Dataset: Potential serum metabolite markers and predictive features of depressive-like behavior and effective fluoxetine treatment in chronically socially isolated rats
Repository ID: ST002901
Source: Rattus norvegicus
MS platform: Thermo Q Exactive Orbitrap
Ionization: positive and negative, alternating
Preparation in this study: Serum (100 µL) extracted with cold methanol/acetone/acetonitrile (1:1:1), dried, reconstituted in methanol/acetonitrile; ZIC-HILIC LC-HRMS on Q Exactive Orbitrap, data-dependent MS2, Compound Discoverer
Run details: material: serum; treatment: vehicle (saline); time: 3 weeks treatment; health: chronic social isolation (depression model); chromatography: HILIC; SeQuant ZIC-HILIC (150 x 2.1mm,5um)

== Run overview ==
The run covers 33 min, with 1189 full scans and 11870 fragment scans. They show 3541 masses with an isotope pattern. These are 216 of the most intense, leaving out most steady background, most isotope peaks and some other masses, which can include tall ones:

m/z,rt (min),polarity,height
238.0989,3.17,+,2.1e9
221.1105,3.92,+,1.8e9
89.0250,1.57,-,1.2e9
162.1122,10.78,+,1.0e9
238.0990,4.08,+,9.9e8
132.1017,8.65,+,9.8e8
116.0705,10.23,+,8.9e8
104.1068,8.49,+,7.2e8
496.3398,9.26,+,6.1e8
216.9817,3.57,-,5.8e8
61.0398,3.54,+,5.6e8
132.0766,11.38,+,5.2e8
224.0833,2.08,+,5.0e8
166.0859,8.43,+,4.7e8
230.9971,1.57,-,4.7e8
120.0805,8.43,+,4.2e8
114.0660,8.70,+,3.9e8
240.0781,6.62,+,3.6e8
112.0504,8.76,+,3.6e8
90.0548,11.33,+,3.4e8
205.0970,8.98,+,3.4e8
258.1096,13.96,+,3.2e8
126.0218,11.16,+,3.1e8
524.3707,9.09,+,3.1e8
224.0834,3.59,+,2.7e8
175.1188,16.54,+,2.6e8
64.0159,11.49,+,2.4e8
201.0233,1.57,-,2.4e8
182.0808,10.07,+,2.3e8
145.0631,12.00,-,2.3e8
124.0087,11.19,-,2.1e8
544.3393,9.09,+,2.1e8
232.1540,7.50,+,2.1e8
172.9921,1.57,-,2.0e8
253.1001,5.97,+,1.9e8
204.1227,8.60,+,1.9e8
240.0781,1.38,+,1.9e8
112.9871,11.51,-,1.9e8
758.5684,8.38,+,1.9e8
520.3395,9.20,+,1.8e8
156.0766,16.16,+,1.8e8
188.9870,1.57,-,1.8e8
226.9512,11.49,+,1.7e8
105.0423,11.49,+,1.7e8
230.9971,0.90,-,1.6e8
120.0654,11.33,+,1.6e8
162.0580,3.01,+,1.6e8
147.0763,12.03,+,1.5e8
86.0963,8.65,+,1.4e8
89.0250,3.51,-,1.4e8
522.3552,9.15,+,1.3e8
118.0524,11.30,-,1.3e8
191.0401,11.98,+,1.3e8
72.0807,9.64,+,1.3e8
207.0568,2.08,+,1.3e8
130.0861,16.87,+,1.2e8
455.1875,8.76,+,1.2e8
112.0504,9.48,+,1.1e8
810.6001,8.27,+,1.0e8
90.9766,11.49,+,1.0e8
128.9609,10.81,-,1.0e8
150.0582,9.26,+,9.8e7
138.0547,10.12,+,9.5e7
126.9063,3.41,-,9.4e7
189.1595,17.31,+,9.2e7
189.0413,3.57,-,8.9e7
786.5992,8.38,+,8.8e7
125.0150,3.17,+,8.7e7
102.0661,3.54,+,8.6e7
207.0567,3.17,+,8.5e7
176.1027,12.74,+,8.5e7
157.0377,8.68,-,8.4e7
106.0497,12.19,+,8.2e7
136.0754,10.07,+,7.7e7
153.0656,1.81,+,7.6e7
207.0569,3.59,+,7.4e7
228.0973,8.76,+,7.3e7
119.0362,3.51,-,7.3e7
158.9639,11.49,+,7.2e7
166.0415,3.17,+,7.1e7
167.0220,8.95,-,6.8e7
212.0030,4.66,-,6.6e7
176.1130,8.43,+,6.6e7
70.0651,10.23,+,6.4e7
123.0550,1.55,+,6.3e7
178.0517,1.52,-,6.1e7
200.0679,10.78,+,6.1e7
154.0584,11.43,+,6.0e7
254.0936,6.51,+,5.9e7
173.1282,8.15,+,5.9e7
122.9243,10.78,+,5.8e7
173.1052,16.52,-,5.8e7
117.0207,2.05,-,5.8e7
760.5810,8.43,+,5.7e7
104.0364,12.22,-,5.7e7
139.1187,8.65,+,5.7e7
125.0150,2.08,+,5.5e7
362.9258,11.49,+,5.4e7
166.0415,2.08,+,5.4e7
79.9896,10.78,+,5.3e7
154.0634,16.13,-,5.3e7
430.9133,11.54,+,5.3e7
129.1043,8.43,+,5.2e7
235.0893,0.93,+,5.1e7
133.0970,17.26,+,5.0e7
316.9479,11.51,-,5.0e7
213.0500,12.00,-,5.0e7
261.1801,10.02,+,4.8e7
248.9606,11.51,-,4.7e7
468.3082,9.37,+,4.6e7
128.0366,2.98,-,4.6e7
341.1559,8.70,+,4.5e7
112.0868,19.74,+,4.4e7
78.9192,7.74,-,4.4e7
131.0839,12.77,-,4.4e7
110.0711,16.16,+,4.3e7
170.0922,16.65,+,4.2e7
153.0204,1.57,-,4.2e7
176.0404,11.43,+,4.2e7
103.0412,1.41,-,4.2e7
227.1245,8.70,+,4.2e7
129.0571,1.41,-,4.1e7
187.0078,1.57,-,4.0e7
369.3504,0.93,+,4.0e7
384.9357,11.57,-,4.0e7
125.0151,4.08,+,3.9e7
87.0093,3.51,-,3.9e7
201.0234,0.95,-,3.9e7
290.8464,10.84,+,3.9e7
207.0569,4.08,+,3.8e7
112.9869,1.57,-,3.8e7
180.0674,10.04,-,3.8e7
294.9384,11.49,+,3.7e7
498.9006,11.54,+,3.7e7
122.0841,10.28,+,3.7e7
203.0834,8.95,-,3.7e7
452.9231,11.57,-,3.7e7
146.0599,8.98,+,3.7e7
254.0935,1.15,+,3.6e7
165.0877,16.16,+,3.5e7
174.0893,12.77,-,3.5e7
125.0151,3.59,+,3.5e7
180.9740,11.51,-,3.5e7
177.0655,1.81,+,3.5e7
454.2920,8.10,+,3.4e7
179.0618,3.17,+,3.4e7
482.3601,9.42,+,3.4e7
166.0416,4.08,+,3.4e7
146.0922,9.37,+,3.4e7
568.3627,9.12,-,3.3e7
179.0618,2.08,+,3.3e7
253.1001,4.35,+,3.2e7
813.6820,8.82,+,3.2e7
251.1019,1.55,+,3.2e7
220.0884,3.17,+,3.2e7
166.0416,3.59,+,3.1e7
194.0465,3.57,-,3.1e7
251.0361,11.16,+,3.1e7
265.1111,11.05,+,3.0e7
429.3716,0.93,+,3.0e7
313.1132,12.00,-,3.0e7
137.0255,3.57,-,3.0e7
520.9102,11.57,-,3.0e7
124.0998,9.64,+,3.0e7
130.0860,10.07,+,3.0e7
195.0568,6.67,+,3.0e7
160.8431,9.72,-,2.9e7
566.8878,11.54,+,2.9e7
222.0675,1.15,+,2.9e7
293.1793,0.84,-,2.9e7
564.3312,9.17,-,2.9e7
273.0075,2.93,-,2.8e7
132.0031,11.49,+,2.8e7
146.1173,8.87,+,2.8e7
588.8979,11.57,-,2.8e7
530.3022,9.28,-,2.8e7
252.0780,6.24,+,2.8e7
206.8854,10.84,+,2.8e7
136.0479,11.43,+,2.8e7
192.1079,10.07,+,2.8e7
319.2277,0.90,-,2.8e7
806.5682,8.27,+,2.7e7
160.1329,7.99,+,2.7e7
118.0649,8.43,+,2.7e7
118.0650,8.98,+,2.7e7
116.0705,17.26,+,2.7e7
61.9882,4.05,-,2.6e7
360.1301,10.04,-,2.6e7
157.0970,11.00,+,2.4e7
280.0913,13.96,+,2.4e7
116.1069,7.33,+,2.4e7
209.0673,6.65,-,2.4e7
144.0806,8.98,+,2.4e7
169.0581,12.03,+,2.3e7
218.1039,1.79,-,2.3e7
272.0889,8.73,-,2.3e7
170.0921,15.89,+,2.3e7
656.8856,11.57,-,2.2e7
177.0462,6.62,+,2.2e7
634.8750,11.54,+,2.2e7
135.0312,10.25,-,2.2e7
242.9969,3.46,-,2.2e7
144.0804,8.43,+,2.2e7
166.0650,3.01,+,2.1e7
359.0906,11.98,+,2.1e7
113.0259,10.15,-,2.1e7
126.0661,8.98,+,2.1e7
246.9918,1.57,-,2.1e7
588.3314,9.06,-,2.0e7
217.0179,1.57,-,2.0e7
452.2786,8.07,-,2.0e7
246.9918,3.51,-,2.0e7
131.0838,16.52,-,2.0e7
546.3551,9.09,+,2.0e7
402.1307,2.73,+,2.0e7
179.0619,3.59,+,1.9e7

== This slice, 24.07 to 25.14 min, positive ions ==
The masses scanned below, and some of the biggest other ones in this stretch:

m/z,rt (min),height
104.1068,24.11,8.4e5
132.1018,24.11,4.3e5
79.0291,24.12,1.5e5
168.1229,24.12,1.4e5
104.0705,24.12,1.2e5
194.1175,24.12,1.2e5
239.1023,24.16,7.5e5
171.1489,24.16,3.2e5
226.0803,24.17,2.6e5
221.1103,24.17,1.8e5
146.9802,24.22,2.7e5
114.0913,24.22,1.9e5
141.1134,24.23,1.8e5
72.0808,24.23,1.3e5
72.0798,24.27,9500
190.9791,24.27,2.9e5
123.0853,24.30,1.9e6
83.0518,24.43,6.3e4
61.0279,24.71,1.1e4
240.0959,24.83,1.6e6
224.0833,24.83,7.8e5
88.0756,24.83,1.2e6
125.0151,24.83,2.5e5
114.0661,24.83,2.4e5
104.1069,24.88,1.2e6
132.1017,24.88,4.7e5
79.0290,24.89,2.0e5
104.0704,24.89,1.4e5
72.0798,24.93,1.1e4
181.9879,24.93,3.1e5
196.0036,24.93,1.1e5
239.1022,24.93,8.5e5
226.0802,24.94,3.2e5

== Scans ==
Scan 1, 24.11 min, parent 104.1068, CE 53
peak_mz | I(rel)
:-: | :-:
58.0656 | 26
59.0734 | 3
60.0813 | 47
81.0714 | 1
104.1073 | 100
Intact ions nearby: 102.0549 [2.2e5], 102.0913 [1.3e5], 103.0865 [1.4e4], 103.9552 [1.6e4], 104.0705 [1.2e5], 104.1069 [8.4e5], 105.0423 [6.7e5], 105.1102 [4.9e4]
[M]+ of C5H14NO; best candidate, uncertain: Choline, C[N+](C)(C)CCO. Class: Organonitrogen compounds.
Peak assignments: m/z 58.0656 C3H8N+ (C2H6O lost) | m/z 60.0813 C3H10N+ (C2H4O lost) | m/z 104.1073 C5H14NO+ (precursor)
Structure candidates for C5H14NO [M]+, most likely first: Choline, C[N+](C)(C)CCO 0.67 | none of these 0.33

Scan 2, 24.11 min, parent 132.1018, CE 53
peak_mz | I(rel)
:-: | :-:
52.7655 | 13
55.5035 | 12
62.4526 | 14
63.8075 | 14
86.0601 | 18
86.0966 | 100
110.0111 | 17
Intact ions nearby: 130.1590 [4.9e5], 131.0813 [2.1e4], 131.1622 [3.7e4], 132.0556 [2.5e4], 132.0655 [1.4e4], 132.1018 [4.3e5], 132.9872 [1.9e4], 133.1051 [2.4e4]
Ion C6H14NO2+, likely [M+H]+ of C6H13NO2; structure open.
Peak assignments: m/z 86.0601 C4H8NO+ (C2H6O lost) | m/z 86.0966 C5H12N+ (CH2O2 lost)
Structure candidates for C6H13NO2 [M+H]+, most likely first: Leucine, CC(C)CC(N)C(=O)O 0.27 | Isoleucine, CCC(C)C(N)C(=O)O 0.05 | none of these 0.68

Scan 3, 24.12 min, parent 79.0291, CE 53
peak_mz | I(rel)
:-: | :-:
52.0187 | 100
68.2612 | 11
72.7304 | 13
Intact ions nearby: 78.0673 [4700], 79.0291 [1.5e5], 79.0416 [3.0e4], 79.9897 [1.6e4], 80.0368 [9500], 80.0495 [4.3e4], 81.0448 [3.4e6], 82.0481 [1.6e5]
The ion is C4H3N2+. This scan alone may not settle the call.
Peak assignments: m/z 52.0187 C3H2N+ (HCN lost)

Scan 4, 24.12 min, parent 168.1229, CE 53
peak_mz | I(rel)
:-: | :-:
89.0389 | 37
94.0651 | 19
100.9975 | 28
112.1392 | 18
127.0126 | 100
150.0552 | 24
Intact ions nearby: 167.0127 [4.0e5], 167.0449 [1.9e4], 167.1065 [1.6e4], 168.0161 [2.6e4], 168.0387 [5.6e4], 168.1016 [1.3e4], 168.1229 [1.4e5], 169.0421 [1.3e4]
Ion formula probably C6H18NO4+. Some main peaks are unassigned, so the spectrum may be mixed.

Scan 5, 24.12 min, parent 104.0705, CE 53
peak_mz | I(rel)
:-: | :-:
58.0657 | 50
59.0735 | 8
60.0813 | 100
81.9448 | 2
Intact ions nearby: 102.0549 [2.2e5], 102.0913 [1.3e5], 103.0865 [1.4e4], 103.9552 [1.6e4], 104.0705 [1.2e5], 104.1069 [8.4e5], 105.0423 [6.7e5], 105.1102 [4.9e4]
Ion C4H10NO2+, likely [M+H]+ of C4H9NO2; structure open. The spectrum may be mixed.
Peak assignments: m/z 58.0657 C3H8N+ (CH2O2 lost) | m/z 60.0813 C3H10N+ (CO2 lost)

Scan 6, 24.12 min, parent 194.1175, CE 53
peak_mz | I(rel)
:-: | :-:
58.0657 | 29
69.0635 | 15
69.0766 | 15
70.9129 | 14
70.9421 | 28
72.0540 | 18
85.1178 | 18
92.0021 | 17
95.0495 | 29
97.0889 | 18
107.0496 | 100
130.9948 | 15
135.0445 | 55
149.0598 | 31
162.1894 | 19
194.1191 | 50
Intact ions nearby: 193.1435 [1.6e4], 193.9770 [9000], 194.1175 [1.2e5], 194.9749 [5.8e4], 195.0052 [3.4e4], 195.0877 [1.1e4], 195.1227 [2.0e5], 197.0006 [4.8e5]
Mass differences fit C2H7N to 149.0598, C3H9N to 135.0445. Formula: undetermined. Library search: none.

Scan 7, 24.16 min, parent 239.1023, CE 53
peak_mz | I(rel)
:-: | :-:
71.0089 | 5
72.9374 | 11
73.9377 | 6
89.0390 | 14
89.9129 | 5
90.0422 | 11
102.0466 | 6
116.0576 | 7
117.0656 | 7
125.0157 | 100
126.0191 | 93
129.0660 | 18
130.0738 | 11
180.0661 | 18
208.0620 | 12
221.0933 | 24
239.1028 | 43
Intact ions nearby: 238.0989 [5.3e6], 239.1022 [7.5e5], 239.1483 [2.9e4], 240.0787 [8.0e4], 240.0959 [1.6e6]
The ion is C13H17ClNO+. The selected precursor is its M+1 isotope peak.

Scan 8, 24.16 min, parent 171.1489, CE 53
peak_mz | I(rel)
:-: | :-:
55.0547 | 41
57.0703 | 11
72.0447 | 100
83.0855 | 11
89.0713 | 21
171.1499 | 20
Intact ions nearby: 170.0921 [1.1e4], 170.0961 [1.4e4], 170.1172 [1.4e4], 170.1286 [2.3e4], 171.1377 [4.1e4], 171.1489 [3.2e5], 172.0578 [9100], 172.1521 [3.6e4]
[M+H]+ of C9H18N2O; best candidate, uncertain: 3-Cyclohexyl-1,1-dimethylurea, CN(C)C(=O)NC1CCCCC1.
Peak assignments: m/z 55.0547 C4H7+ | m/z 57.0703 C4H9+ | m/z 72.0447 C3H6NO+ (C6H13N lost) | m/z 83.0855 C6H11+ (C3H8N2O lost) | m/z 89.0713 C3H9N2O+ (C6H10 lost) | m/z 171.1499 C9H19N2O+ (precursor)
Structure candidates for C9H18N2O [M+H]+, most likely first: 3-Cyclohexyl-1,1-dimethylurea, CN(C)C(=O)NC1CCCCC1 0.52 | none of these 0.48

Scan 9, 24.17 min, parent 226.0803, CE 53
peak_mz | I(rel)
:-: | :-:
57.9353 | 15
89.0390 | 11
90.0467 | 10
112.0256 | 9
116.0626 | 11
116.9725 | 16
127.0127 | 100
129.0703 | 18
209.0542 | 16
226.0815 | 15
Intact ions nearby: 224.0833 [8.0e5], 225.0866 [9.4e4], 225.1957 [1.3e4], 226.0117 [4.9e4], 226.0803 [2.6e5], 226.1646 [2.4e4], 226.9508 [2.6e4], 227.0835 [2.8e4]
The ion is C12H15ClNO+. The selected precursor is its M+2 isotope peak.

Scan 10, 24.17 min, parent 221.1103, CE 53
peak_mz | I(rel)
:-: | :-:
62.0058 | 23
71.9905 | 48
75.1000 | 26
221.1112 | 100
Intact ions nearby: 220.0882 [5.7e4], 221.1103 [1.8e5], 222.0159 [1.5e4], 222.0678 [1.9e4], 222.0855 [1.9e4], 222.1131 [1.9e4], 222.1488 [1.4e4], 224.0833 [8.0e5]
[M+H]+ of C12H16N2S; best candidate, uncertain: Xylazine, Cc1cccc(C)c1NC1=NCCCS1. Class: Benzene and substituted derivatives.
Peak assignments: m/z 62.0058 CH4NS+ | m/z 71.9905 C2H2NS+ | m/z 221.1112 C12H17N2S+ (precursor)
Structure candidates for C12H16N2S [M+H]+, most likely first: Xylazine, Cc1cccc(C)c1NC1=NCCCS1 0.63 | N-(1-phenylethyl)-5,6-dihydro-4H-1,3-thiazin-2-amine, CC(NC1=NCCCS1)c1ccccc1 0.04 | none of these 0.33

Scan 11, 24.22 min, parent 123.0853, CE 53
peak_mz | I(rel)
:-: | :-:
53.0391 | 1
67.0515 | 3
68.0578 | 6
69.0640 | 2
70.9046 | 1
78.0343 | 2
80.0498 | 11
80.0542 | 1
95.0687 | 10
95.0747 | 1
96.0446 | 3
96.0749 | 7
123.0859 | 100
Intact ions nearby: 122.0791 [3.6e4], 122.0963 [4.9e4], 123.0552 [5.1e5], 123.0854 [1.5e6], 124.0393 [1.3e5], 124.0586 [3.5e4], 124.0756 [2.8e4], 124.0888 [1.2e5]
Mass differences fit HCN to 96.0749. Formula: undetermined. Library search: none.

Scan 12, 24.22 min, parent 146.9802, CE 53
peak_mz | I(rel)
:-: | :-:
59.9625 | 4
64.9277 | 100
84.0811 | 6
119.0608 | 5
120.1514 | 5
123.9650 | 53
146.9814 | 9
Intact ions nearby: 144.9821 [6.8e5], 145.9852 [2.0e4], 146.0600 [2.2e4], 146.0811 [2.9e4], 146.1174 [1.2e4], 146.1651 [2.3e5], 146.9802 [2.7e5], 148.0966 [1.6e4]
Reads as inorganic or metal-containing ion.

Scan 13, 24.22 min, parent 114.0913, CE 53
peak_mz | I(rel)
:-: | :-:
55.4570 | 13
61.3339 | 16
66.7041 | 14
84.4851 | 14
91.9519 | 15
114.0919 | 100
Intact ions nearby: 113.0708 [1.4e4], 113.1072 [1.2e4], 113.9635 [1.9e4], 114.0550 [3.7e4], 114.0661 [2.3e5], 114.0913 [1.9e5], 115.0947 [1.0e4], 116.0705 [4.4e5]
The ion is C6H12NO+. This scan alone may not settle the call. The spectrum may be mixed.

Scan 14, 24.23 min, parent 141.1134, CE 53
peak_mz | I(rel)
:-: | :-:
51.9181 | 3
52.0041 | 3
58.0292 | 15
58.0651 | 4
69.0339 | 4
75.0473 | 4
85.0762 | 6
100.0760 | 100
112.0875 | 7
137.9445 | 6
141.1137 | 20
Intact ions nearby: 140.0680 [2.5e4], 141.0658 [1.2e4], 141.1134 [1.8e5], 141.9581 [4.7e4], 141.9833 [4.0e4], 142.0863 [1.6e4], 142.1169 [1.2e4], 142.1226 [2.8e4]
The ion is C6H13N4+. Some main peaks are unassigned, so the spectrum may be mixed.

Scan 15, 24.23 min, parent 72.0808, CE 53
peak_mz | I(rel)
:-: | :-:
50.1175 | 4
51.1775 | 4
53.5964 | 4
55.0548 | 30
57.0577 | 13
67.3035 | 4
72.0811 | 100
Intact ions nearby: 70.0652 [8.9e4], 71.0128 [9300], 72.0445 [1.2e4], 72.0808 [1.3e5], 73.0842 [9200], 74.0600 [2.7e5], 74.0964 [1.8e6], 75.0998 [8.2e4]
Ion C4H10N+, likely [M+H]+ of C4H9N; structure open. This scan alone may not settle the call.
Peak assignments: m/z 55.0548 C4H7+ (NH3 lost) | m/z 72.0811 C4H10N+ (precursor)
Structure candidates for C4H9N [M+H]+, most likely first: Pyrrolidine, C1CCNC1 0.28 | none of these 0.72

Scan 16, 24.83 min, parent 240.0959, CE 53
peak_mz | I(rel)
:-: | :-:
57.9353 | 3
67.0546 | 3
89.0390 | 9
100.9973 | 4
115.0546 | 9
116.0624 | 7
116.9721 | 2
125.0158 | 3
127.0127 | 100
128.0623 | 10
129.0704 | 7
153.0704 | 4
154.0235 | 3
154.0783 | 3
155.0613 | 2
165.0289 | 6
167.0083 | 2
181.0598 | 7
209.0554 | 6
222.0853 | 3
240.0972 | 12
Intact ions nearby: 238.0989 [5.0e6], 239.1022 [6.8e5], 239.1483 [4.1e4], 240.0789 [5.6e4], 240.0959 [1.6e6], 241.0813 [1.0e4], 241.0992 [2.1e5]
The ion is C13H17ClNO+. The selected precursor is its M+2 isotope peak.

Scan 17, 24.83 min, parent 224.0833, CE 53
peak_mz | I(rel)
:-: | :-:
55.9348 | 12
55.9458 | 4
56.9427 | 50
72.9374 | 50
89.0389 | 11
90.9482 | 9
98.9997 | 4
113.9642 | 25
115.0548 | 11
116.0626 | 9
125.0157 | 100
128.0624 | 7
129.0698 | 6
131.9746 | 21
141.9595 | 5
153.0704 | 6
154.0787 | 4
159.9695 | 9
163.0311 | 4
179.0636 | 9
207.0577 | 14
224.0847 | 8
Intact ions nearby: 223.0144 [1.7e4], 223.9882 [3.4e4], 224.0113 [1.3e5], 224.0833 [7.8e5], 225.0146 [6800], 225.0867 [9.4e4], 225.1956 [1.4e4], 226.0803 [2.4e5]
The ion is C12H15ClNO+. Some main peaks are unassigned, so the spectrum may be mixed.

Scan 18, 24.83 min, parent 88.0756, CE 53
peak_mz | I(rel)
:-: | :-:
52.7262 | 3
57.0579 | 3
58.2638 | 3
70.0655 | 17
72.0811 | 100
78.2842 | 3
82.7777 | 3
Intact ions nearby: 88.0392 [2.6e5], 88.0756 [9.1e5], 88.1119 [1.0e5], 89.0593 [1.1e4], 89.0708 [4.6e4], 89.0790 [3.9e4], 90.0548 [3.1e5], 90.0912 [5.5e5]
Ion C4H10NO+, likely [M+H]+ of C4H9NO; structure open.

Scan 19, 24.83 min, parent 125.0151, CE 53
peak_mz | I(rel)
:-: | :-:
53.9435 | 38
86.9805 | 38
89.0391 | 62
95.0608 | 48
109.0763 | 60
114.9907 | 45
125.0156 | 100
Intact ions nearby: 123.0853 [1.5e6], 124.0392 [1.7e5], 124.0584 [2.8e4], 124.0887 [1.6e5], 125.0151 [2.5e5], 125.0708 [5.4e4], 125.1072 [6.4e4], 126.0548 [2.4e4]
The ion is C7H6Cl+. Possibly formed in the source.

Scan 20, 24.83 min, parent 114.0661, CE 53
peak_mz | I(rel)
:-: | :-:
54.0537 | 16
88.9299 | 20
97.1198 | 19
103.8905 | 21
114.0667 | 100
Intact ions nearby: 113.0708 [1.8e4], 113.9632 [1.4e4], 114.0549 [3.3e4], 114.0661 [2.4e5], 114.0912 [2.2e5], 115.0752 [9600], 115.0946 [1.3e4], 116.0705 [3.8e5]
Ion formula probably C4H8N3O+. This scan alone may not settle the call. The spectrum may be mixed.

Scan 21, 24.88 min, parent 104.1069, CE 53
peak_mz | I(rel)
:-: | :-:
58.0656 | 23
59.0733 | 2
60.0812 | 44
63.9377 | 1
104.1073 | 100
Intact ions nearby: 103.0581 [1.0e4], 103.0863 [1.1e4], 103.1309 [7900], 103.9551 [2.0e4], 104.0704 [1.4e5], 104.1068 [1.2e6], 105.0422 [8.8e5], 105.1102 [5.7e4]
[M]+ of C5H14NO; best candidate, uncertain: Choline, C[N+](C)(C)CCO. Class: Organonitrogen compounds.
Peak assignments: m/z 58.0656 C3H8N+ (C2H6O lost) | m/z 60.0812 C3H10N+ (C2H4O lost) | m/z 104.1073 C5H14NO+ (precursor)
Structure candidates for C5H14NO [M]+, most likely first: Choline, C[N+](C)(C)CCO 0.67 | none of these 0.33

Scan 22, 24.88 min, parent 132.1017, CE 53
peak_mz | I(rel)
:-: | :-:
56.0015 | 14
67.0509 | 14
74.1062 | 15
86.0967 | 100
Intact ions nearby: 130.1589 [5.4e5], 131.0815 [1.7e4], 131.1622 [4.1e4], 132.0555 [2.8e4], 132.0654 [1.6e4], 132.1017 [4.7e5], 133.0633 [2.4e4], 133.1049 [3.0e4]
Ion C6H14NO2+, likely [M+H]+ of C6H13NO2; structure open. Class: Carboxylic acids and derivatives.
Peak assignments: m/z 86.0967 C5H12N+ (CH2O2 lost)
Structure candidates for C6H13NO2 [M+H]+, most likely first: Isoleucine, CCC(C)C(N)C(=O)O 0.27 | Leucine, CC(C)CC(N)C(=O)O 0.05 | Norleucine, CCCCC(N)C(=O)O 0.03 | none of these 0.65

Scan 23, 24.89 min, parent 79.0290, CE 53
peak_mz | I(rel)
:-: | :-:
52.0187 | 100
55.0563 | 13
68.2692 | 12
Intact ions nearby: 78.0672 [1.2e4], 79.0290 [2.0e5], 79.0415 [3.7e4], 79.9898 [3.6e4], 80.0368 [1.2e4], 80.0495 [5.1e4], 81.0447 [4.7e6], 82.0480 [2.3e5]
Ion C4H3N2+, likely [M+H]+ of C4H2N2; structure open.
Peak assignments: m/z 52.0187 C3H2N+ (HCN lost)

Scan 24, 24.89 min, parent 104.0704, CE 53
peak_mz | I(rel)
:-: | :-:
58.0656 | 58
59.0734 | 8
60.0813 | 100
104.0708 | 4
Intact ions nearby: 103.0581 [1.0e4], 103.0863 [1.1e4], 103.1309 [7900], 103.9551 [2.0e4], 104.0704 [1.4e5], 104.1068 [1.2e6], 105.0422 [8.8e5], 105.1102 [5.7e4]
Ion C4H10NO2+, likely [M+H]+ of C4H9NO2; structure open. The spectrum may be mixed.
Peak assignments: m/z 58.0656 C3H8N+ (CH2O2 lost) | m/z 60.0813 C3H10N+ (CO2 lost) | m/z 104.0708 C4H10NO2+ (precursor)

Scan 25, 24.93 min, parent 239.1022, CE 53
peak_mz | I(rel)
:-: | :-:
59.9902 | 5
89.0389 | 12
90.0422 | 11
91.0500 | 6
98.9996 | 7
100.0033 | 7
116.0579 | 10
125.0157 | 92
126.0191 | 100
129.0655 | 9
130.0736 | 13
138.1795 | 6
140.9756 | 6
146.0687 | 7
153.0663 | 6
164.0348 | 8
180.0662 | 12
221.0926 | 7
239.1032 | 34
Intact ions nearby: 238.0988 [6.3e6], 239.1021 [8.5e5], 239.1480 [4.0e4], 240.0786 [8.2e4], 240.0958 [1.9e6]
The ion is C13H17ClNO+. The selected precursor is its M+1 isotope peak.

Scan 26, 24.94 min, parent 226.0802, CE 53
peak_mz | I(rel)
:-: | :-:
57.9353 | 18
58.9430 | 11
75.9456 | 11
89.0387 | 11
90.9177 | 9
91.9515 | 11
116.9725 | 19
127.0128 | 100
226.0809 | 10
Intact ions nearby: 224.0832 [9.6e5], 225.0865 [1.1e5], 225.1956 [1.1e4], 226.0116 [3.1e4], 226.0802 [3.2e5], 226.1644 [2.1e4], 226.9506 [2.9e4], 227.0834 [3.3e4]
The ion is C12H15ClNO+. The selected precursor is its M+2 isotope peak.

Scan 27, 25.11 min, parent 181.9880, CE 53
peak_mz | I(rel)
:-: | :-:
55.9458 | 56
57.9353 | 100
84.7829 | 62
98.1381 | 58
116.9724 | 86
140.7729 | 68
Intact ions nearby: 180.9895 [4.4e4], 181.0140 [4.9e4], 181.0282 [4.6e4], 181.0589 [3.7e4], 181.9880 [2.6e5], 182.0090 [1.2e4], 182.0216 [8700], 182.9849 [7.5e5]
Reads as inorganic or metal-containing ion. This scan alone may not settle the call.

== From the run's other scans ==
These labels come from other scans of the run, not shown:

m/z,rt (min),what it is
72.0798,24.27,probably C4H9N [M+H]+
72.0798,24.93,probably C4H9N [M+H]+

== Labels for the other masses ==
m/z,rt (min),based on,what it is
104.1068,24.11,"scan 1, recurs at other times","tentatively Choline, C5H14NO [M]+ (perhaps background, or a peak's tail)"
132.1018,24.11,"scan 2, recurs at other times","probably C6H13NO2 [M+H]+ (perhaps background, or a peak's tail)"
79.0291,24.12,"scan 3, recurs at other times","probably C4H3N2+ (perhaps background, or a peak's tail)"
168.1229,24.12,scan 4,tentatively C6H18NO4+ (the spectrum may be mixed)
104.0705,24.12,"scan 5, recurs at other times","probably C4H9NO2 [M+H]+ (the spectrum may be mixed) (perhaps background, or a peak's tail)"
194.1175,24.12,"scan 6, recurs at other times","unassigned (perhaps background, or a peak's tail)"
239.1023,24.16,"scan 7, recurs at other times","perhaps an isotope peak of C13H17ClNO+ (perhaps background, or a peak's tail)"
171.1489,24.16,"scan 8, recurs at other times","tentatively 3-Cyclohexyl-1,1-dimethylurea, C9H18N2O [M+H]+ (perhaps background, or a peak's tail)"
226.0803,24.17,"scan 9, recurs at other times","perhaps an isotope peak of C12H15ClNO+ (perhaps background, or a peak's tail)"
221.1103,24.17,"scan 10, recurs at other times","tentatively Xylazine, C12H16N2S [M+H]+ (perhaps background, or a peak's tail)"
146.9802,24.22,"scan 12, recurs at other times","probably an inorganic or metal-containing ion (perhaps background, or a peak's tail)"
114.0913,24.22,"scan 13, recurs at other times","probably C6H12NO+ (the spectrum may be mixed) (perhaps background, or a peak's tail)"
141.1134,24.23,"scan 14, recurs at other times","probably C6H13N4+ (the spectrum may be mixed) (perhaps background, or a peak's tail)"
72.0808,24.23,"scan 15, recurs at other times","probably C4H9N [M+H]+ (perhaps background, or a peak's tail)"
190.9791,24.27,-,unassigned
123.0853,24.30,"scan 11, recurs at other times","unassigned (perhaps background, or a peak's tail)"
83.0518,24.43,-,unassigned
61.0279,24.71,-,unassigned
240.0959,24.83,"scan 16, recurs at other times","perhaps an isotope peak of C13H17ClNO+ (perhaps background, or a peak's tail)"
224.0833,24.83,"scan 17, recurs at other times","probably C12H15ClNO+ (the spectrum may be mixed) (perhaps background, or a peak's tail)"
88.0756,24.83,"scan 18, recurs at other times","probably C4H9NO [M+H]+ (perhaps background, or a peak's tail)"
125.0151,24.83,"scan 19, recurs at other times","probably C7H6Cl+ (perhaps background, or a peak's tail)"
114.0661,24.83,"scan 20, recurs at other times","tentatively C4H8N3O+ (the spectrum may be mixed) (perhaps background, or a peak's tail)"
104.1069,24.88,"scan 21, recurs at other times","tentatively Choline, C5H14NO [M]+ (perhaps background, or a peak's tail)"
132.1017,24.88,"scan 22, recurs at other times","probably C6H13NO2 [M+H]+ (perhaps background, or a peak's tail)"
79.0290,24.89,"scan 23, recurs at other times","probably C4H2N2 [M+H]+ (perhaps background, or a peak's tail)"
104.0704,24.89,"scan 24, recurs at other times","probably C4H9NO2 [M+H]+ (the spectrum may be mixed) (perhaps background, or a peak's tail)"
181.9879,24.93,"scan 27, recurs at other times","probably an inorganic or metal-containing ion (perhaps background, or a peak's tail)"
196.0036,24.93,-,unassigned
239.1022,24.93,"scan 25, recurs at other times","perhaps an isotope peak of C13H17ClNO+ (perhaps background, or a peak's tail)"
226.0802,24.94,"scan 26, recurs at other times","perhaps an isotope peak of C12H15ClNO+ (perhaps background, or a peak's tail)"